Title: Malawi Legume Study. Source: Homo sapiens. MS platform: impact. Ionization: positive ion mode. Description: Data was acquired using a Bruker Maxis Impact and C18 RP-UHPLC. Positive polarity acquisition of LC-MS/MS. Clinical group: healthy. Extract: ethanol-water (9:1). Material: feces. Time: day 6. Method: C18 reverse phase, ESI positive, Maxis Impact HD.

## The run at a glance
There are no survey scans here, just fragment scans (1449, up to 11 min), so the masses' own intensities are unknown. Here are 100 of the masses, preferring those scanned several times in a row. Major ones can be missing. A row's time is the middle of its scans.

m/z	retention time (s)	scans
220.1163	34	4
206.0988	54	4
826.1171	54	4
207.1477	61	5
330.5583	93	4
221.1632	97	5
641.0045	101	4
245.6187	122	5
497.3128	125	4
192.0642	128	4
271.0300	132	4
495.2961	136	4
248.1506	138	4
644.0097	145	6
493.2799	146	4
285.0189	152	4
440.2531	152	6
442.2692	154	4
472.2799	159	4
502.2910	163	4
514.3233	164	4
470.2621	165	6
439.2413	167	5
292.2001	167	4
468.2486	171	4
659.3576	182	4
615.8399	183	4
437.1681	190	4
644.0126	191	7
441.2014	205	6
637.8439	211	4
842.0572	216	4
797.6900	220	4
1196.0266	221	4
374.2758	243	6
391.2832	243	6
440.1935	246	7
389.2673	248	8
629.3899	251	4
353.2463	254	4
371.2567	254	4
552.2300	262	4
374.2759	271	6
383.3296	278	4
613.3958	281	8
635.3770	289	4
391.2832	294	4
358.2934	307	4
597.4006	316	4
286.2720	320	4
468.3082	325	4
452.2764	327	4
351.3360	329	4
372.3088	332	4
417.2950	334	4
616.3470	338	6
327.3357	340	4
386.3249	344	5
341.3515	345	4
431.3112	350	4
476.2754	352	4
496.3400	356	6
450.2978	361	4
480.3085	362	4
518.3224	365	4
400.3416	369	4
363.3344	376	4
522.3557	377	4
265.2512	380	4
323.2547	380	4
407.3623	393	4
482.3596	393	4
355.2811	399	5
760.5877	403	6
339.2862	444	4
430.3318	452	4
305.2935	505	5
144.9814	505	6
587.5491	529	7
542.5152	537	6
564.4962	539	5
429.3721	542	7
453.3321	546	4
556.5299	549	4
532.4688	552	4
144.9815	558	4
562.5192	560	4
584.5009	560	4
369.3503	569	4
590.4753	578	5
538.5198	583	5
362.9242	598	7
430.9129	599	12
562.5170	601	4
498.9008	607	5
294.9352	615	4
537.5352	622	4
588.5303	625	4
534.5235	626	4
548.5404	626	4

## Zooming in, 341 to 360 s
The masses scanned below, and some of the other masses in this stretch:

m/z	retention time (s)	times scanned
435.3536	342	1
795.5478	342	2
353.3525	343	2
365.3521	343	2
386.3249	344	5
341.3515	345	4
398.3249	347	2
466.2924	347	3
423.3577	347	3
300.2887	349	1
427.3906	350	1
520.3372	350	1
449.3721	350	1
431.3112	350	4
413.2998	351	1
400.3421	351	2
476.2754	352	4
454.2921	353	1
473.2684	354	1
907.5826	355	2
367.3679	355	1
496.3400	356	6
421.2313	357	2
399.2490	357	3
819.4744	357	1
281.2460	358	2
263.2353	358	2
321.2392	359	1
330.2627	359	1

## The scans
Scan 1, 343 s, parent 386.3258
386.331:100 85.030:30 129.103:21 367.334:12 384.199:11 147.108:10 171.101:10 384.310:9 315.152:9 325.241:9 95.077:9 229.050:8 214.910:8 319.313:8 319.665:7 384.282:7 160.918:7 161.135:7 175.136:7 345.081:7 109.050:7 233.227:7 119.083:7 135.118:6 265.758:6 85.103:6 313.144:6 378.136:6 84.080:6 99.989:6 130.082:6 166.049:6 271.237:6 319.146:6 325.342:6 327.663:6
Fragments with one fitting formula: 129.103 C6H13N2O+, 84.080 C5H10N+. Possible markers: 84.080 (lysine or pipecolate immonium). No confident formula. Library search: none.

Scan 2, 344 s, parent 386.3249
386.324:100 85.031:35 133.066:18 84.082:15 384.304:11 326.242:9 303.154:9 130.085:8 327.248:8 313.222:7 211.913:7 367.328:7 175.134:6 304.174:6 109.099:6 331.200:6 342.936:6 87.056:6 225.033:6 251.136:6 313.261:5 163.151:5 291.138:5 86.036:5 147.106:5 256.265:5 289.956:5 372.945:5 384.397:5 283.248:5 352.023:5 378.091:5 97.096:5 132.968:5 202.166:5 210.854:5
Best ion formula, uncertain: C22H44NO4+. A better scan would help confirm this.

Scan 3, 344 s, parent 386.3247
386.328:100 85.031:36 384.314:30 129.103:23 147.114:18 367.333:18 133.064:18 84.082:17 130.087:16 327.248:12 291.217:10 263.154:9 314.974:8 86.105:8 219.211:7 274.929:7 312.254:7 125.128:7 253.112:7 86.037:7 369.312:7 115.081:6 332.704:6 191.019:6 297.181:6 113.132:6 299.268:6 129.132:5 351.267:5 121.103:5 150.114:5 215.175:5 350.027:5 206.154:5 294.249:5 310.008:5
Best ion formula, uncertain: C22H44NO4+. A better scan would help confirm this.

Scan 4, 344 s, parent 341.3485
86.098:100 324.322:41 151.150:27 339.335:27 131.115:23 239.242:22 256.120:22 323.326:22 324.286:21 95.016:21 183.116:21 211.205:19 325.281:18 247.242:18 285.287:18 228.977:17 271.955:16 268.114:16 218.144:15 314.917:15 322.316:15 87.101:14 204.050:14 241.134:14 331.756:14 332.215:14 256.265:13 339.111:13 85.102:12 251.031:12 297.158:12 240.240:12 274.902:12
Losses from the precursor: NH3 to 324.322, C4H8 to 285.287. Fragments with one fitting formula: 86.098 C5H12N+, 85.102 C6H13+. Possible markers: 86.098 (leucine or isoleucine immonium). Formula candidates: C21H45N2O+, score 0.36. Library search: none.

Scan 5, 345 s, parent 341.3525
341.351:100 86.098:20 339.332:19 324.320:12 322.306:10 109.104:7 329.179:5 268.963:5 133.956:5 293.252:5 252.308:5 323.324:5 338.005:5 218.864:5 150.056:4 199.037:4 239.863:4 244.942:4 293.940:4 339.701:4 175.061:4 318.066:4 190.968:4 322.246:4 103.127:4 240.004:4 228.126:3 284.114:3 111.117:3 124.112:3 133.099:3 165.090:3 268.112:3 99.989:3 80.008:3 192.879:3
Ion formula C21H45N2O+; adduct and structure open. A better scan would help confirm this.

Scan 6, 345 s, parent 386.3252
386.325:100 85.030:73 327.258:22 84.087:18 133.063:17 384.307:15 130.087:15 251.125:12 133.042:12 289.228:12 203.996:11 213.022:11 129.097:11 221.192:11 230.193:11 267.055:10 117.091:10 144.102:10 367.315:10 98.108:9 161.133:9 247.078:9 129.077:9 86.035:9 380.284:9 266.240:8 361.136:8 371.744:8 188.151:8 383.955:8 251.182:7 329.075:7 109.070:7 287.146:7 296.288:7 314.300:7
Best ion formula, uncertain: C22H44NO4+.

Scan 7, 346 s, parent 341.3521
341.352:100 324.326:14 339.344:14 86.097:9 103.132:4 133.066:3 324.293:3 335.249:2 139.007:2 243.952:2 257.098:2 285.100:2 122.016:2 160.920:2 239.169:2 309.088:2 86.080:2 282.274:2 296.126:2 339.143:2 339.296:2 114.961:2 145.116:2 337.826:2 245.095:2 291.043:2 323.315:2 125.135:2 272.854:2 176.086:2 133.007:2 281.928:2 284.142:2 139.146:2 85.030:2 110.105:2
Ion formula C21H45N2O+; adduct and structure open. A better scan would help confirm this.

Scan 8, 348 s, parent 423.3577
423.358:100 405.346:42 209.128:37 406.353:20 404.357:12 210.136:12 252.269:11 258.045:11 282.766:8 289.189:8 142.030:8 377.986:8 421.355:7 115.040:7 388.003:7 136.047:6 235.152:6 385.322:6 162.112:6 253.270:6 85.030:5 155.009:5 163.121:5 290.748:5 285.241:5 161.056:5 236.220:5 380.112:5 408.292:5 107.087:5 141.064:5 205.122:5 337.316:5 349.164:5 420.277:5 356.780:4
Losses from the precursor: H2O to 405.346. Formula candidates: C25H47N2O3+, score 0.81. If right, neutral C25H46N2O3, [M+H]+. Under C25H47N2O3+: assigned ions: 405.346 C25H45N2O2+, 337.316 C21H41N2O+, 285.241 C17H33O3+, 252.269 C17H34N+, 209.128 C11H17N2O2+, 205.122 C13H17O2+, 163.121 C10H15N2+, 162.112 C7H16NO3+, 141.064 C6H9N2O2+, 115.040 C5H7O3+, 107.087 C8H11+. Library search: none.

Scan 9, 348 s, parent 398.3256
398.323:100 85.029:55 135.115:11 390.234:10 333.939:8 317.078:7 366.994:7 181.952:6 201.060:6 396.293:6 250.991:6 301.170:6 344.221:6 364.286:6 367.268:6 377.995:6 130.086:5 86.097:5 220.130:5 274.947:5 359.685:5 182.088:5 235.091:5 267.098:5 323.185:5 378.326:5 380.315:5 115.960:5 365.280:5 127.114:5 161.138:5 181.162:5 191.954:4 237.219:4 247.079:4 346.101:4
Best ion formula, uncertain: C23H44NO4+.

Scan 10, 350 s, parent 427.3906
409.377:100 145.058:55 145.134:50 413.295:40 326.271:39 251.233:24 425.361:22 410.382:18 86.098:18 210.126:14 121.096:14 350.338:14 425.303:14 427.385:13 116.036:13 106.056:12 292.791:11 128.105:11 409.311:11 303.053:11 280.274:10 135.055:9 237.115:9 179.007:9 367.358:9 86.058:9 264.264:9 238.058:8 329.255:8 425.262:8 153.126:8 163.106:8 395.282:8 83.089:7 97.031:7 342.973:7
Likely formula C25H50N2O3 ([M+H]+, ion C25H51N2O3+). A better scan would help confirm this.
Possible structures for C25H50N2O3 [M+H]+ (probability):
CCCCCCC(O)CCCCCCCCCCC(=O)NCCCCCNC(C)=O (in silico) 0.11
none of these 0.89
Assigned peaks:
m/z 427.385 precursor
m/z 409.377 C25H49N2O2+
m/z 367.358 C24H47O2+
m/z 350.338 C23H44NO+
m/z 326.271 C19H36NO3+
m/z 251.233 C17H31O+
m/z 163.106 C6H15N2O3+
m/z 153.126 C10H17O+
m/z 145.134 C7H17N2O+
m/z 128.105 C7H14NO+
m/z 121.096 C4H13N2O2+
m/z 86.098 C5H12N+
m/z 86.058 C4H8NO+

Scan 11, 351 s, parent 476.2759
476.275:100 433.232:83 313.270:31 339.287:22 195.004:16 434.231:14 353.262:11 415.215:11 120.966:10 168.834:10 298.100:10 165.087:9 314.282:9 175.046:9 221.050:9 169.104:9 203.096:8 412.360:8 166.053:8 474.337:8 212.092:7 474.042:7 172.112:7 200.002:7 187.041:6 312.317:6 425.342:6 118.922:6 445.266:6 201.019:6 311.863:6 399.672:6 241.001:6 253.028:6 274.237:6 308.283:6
Tentatively the lipid LPE 16:0 (C21H44NO7P, [M+Na]+).
Assigned peaks:
m/z 476.275 precursor
m/z 434.231 C18H38NNaO7P+
m/z 433.232 C19H39NaO7P+
m/z 353.262 C19H38NaO4+
m/z 339.287 C19H40NaO3+
m/z 313.270 C19H37O3+
m/z 298.100 C8H22NNaO7P+
m/z 274.237 C15H32NO3+
m/z 212.092 C10H14NO4+
m/z 172.112 C12H14N+
m/z 165.087 C8H14NaO2+

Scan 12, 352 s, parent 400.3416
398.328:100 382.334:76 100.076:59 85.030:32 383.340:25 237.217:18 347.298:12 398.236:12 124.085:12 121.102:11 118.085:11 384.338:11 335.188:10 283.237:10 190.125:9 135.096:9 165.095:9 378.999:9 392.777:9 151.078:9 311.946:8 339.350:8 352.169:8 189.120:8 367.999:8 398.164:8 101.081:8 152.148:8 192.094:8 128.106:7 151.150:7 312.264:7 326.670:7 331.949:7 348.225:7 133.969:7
Ion formula C23H46NO4+; adduct and structure open.
Assigned peaks:
m/z 382.334 C23H44NO3+
m/z 128.106 C7H14NO+
m/z 121.102 C9H13+
m/z 118.085 C5H12NO2+
m/z 100.076 C5H10NO+
m/z 85.030 C4H5O2+

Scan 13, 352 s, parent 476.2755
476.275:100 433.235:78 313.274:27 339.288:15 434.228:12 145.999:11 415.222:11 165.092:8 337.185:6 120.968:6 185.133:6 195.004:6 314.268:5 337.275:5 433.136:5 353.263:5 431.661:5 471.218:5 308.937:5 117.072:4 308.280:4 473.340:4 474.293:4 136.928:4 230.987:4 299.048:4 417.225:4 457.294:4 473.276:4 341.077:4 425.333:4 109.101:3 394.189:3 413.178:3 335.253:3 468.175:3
Tentatively the lipid LPE 16:0 (C21H44NO7P, [M+Na]+).
Assigned peaks:
m/z 476.275 precursor
m/z 434.228 C18H38NNaO7P+
m/z 433.235 C19H39NaO7P+
m/z 415.222 C19H37NaO6P+
m/z 353.263 C19H38NaO4+
m/z 339.288 C19H40NaO3+
m/z 335.253 C19H36NaO3+
m/z 314.268 C18H36NO3+
m/z 313.274 C19H37O3+
m/z 185.133 C14H17+
m/z 165.092 C10H13O2+
m/z 120.968 C2H2O4P+
m/z 109.101 C8H13+

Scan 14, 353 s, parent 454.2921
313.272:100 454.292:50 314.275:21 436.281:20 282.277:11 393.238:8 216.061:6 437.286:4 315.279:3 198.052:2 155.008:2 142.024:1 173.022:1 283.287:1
Comes out with scan 11, and the two masses fit one molecule, C21H44NO7P, as [M+Na]+ there and [M+H]+ here. LPE 16:0, C21H44NO7P, [M+H]+; lysophosphatidylethanolamine by its class-specific fragments.
Assigned peaks:
m/z 454.292 precursor
m/z 436.281 C21H43NO6P+
m/z 393.238 C19H38O6P+
m/z 313.272 C19H37O3+
m/z 282.277 C18H36NO+
m/z 216.061 C5H15NO6P+

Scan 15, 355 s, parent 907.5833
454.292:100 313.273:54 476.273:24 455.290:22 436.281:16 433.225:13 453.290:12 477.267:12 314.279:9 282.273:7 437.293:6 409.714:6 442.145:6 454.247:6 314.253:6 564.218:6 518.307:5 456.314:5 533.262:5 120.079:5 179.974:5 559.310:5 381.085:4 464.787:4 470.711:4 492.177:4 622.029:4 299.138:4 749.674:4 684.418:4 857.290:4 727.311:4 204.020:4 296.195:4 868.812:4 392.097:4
Elutes with scan 14, and the two masses fit one molecule, C21H44NO7P, as [M+H]+ there and [2M+H]+ here. The ion is then C42H89N2O14P2+.
Assigned peaks:
m/z 533.262 C22H47O10P2+
m/z 518.307 C22H49NO10P+
m/z 120.079 C8H10N+

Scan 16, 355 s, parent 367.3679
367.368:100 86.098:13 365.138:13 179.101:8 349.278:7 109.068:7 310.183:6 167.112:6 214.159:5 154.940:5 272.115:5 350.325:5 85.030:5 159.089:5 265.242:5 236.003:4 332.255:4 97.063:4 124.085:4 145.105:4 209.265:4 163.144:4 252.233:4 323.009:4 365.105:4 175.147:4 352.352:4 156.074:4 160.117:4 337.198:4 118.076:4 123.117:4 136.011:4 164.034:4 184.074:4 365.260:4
Ion formula C23H47N2O+; adduct and structure open. A better scan would help confirm this.

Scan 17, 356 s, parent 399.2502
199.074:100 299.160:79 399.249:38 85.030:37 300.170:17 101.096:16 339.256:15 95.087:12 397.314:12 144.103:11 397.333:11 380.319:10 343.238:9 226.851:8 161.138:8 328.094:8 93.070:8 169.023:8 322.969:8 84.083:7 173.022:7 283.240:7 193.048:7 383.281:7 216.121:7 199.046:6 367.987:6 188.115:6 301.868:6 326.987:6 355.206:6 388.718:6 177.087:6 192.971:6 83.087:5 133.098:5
Best ion formula, uncertain: C18H40O7P+.
Assigned peaks:
m/z 399.249 precursor
m/z 299.160 C12H28O6P+
m/z 101.096 C6H13O+
m/z 95.087 C7H11+
m/z 93.070 C7H9+
m/z 85.030 C4H5O2+

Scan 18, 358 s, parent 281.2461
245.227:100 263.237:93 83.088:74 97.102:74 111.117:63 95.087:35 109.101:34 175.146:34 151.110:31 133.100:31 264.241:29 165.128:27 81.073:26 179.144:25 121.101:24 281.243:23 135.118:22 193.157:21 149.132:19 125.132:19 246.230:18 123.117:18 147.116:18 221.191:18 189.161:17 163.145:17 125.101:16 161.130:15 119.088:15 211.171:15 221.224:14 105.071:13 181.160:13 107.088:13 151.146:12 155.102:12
Likely formula C18H32O2 ([M+H]+, ion C18H33O2+).
Assigned peaks:
m/z 263.237 C18H31O+
m/z 245.227 C18H29+
m/z 221.224 C16H29+
m/z 221.191 C15H25O+
m/z 211.171 C13H23O2+
m/z 193.157 C13H21O+
m/z 181.160 C12H21O+
m/z 179.144 C12H19O+
m/z 165.128 C11H17O+
m/z 151.146 C11H19+
m/z 151.110 C10H15O+
m/z 149.132 C11H17+
m/z 147.116 C11H15+
m/z 135.118 C10H15+
m/z 133.100 C10H13+
m/z 125.132 C9H17+
m/z 123.117 C9H15+
m/z 121.101 C9H13+
m/z 111.117 C8H15+
m/z 109.101 C8H13+
m/z 105.071 C8H9+
m/z 97.102 C7H13+
m/z 95.087 C7H11+

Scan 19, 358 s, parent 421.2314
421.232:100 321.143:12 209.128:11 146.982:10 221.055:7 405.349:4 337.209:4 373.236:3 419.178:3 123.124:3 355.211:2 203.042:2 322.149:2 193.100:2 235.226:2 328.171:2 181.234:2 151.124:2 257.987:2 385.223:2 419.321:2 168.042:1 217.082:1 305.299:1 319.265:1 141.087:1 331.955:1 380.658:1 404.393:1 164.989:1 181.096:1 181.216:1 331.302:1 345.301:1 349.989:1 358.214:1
Tentatively Tri(butoxyethyl)phosphate, CCCCOCCOP(=O)(OCCOCCCC)OCCOCCCC (C18H39O7P, [M+Na]+). Likely class: Organic phosphoric acids and derivatives.
Possible structures for C18H39O7P [M+Na]+ (probability):
Tri(butoxyethyl)phosphate, CCCCOCCOP(=O)(OCCOCCCC)OCCOCCCC 0.62
none of these 0.38
Assigned peaks:
m/z 421.232 precursor
m/z 373.236 C16H38O7P+
m/z 337.209 C16H34O5P+
m/z 321.143 C12H27NaO6P+
m/z 203.042 C6H13NaO4P+
m/z 141.087 C6H14NaO2+

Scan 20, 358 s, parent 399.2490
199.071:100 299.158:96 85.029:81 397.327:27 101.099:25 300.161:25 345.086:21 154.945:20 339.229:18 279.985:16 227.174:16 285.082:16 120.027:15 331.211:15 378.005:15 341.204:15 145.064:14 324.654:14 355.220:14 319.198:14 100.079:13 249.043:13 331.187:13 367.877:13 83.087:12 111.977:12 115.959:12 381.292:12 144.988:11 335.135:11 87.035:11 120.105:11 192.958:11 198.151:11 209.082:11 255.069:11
Appears at about the same time as scan 19, and the two masses fit one molecule, C18H39O7P, as [M+Na]+ there and [M+H]+ here. Tentatively Tri(butoxyethyl)phosphate, CCCCOCCOP(=O)(OCCOCCCC)OCCOCCCC (C18H39O7P, [M+H]+).
Possible structures for C18H39O7P [M+H]+ (probability):
Tri(butoxyethyl)phosphate, CCCCOCCOP(=O)(OCCOCCCC)OCCOCCCC 0.56
tris[1-(2-methylpropoxy)ethyl] phosphate, CC(C)COC(C)OP(=O)(OC(C)OCC(C)C)OC(C)OCC(C)C 0.04
tris[2-(2-methylpropoxy)ethyl] phosphate, CC(C)COCCOP(=O)(OCCOCC(C)C)OCCOCC(C)C 0.03
none of these 0.37
Assigned peaks:
m/z 355.220 C16H36O6P+
m/z 341.204 C15H34O6P+
m/z 339.229 C16H36O5P+
m/z 331.187 C13H32O7P+
m/z 299.158 C12H28O6P+
m/z 199.071 C6H16O5P+
m/z 145.064 C10H9O+
m/z 144.988 CH6O6P+
m/z 85.029 C4H5O2+
m/z 83.087 C6H11+

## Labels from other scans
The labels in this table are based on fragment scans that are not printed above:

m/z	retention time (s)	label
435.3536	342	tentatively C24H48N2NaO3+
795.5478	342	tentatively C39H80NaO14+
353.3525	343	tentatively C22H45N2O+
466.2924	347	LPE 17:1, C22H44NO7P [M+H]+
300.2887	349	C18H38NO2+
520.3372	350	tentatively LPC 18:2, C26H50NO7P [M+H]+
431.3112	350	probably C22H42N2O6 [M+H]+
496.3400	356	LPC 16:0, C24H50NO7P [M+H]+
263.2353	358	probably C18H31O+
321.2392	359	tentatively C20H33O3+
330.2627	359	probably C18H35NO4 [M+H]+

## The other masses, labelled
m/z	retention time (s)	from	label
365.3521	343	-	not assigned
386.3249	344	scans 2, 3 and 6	tentatively C22H44NO4+
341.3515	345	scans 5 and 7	probably C21H45N2O+
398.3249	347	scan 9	tentatively C23H44NO4+
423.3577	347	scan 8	not assigned
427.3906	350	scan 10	probably C25H50N2O3 [M+H]+
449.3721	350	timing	probably [M+Na]+ of the molecule that gives 427.3906 (C25H50N2O3)
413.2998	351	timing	probably [M+H-H2O]+ of the molecule that gives 431.3112 (C22H42N2O6)
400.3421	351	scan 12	C23H46NO4+
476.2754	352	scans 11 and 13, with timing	probably [M+Na]+ of the molecule that gives 454.2921 (LPE 16:0)
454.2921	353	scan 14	LPE 16:0, C21H44NO7P [M+H]+
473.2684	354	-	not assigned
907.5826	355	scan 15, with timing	probably [2M+H]+ of the molecule that gives 454.2921 (LPE 16:0)
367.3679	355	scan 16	probably C23H47N2O+
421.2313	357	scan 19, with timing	probably [M+Na]+ of the molecule that gives 399.2490 (tentatively Tri(butoxyethyl)phosphate), usually a lab contaminant
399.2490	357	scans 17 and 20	tentatively Tri(butoxyethyl)phosphate, C18H39O7P [M+H]+, usually a lab contaminant
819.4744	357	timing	probably [2M+Na]+ of the molecule that gives 399.2490 (tentatively Tri(butoxyethyl)phosphate), usually a lab contaminant
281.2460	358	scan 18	probably C18H32O2 [M+H]+

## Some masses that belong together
- At 350 s, 2 masses probably come from one molecule, C25H50N2O3: 427.3906 [M+H]+ and 449.3721 [M+Na]+.
- At 350 s, 2 masses probably come from one molecule, C22H42N2O6: 431.3112 [M+H]+ and 413.2998 [M+H-H2O]+.
- At 353 s, 3 masses probably come from one molecule, LPE 16:0 (C21H44NO7P): 454.2921 [M+H]+, 476.2754 [M+Na]+ and 907.5826 [2M+H]+.
- At 357 s, 3 masses probably come from one molecule, tentatively Tri(butoxyethyl)phosphate (C18H39O7P), usually a lab contaminant: 399.2490 [M+H]+, 421.2313 [M+Na]+ and 819.4744 [2M+Na]+.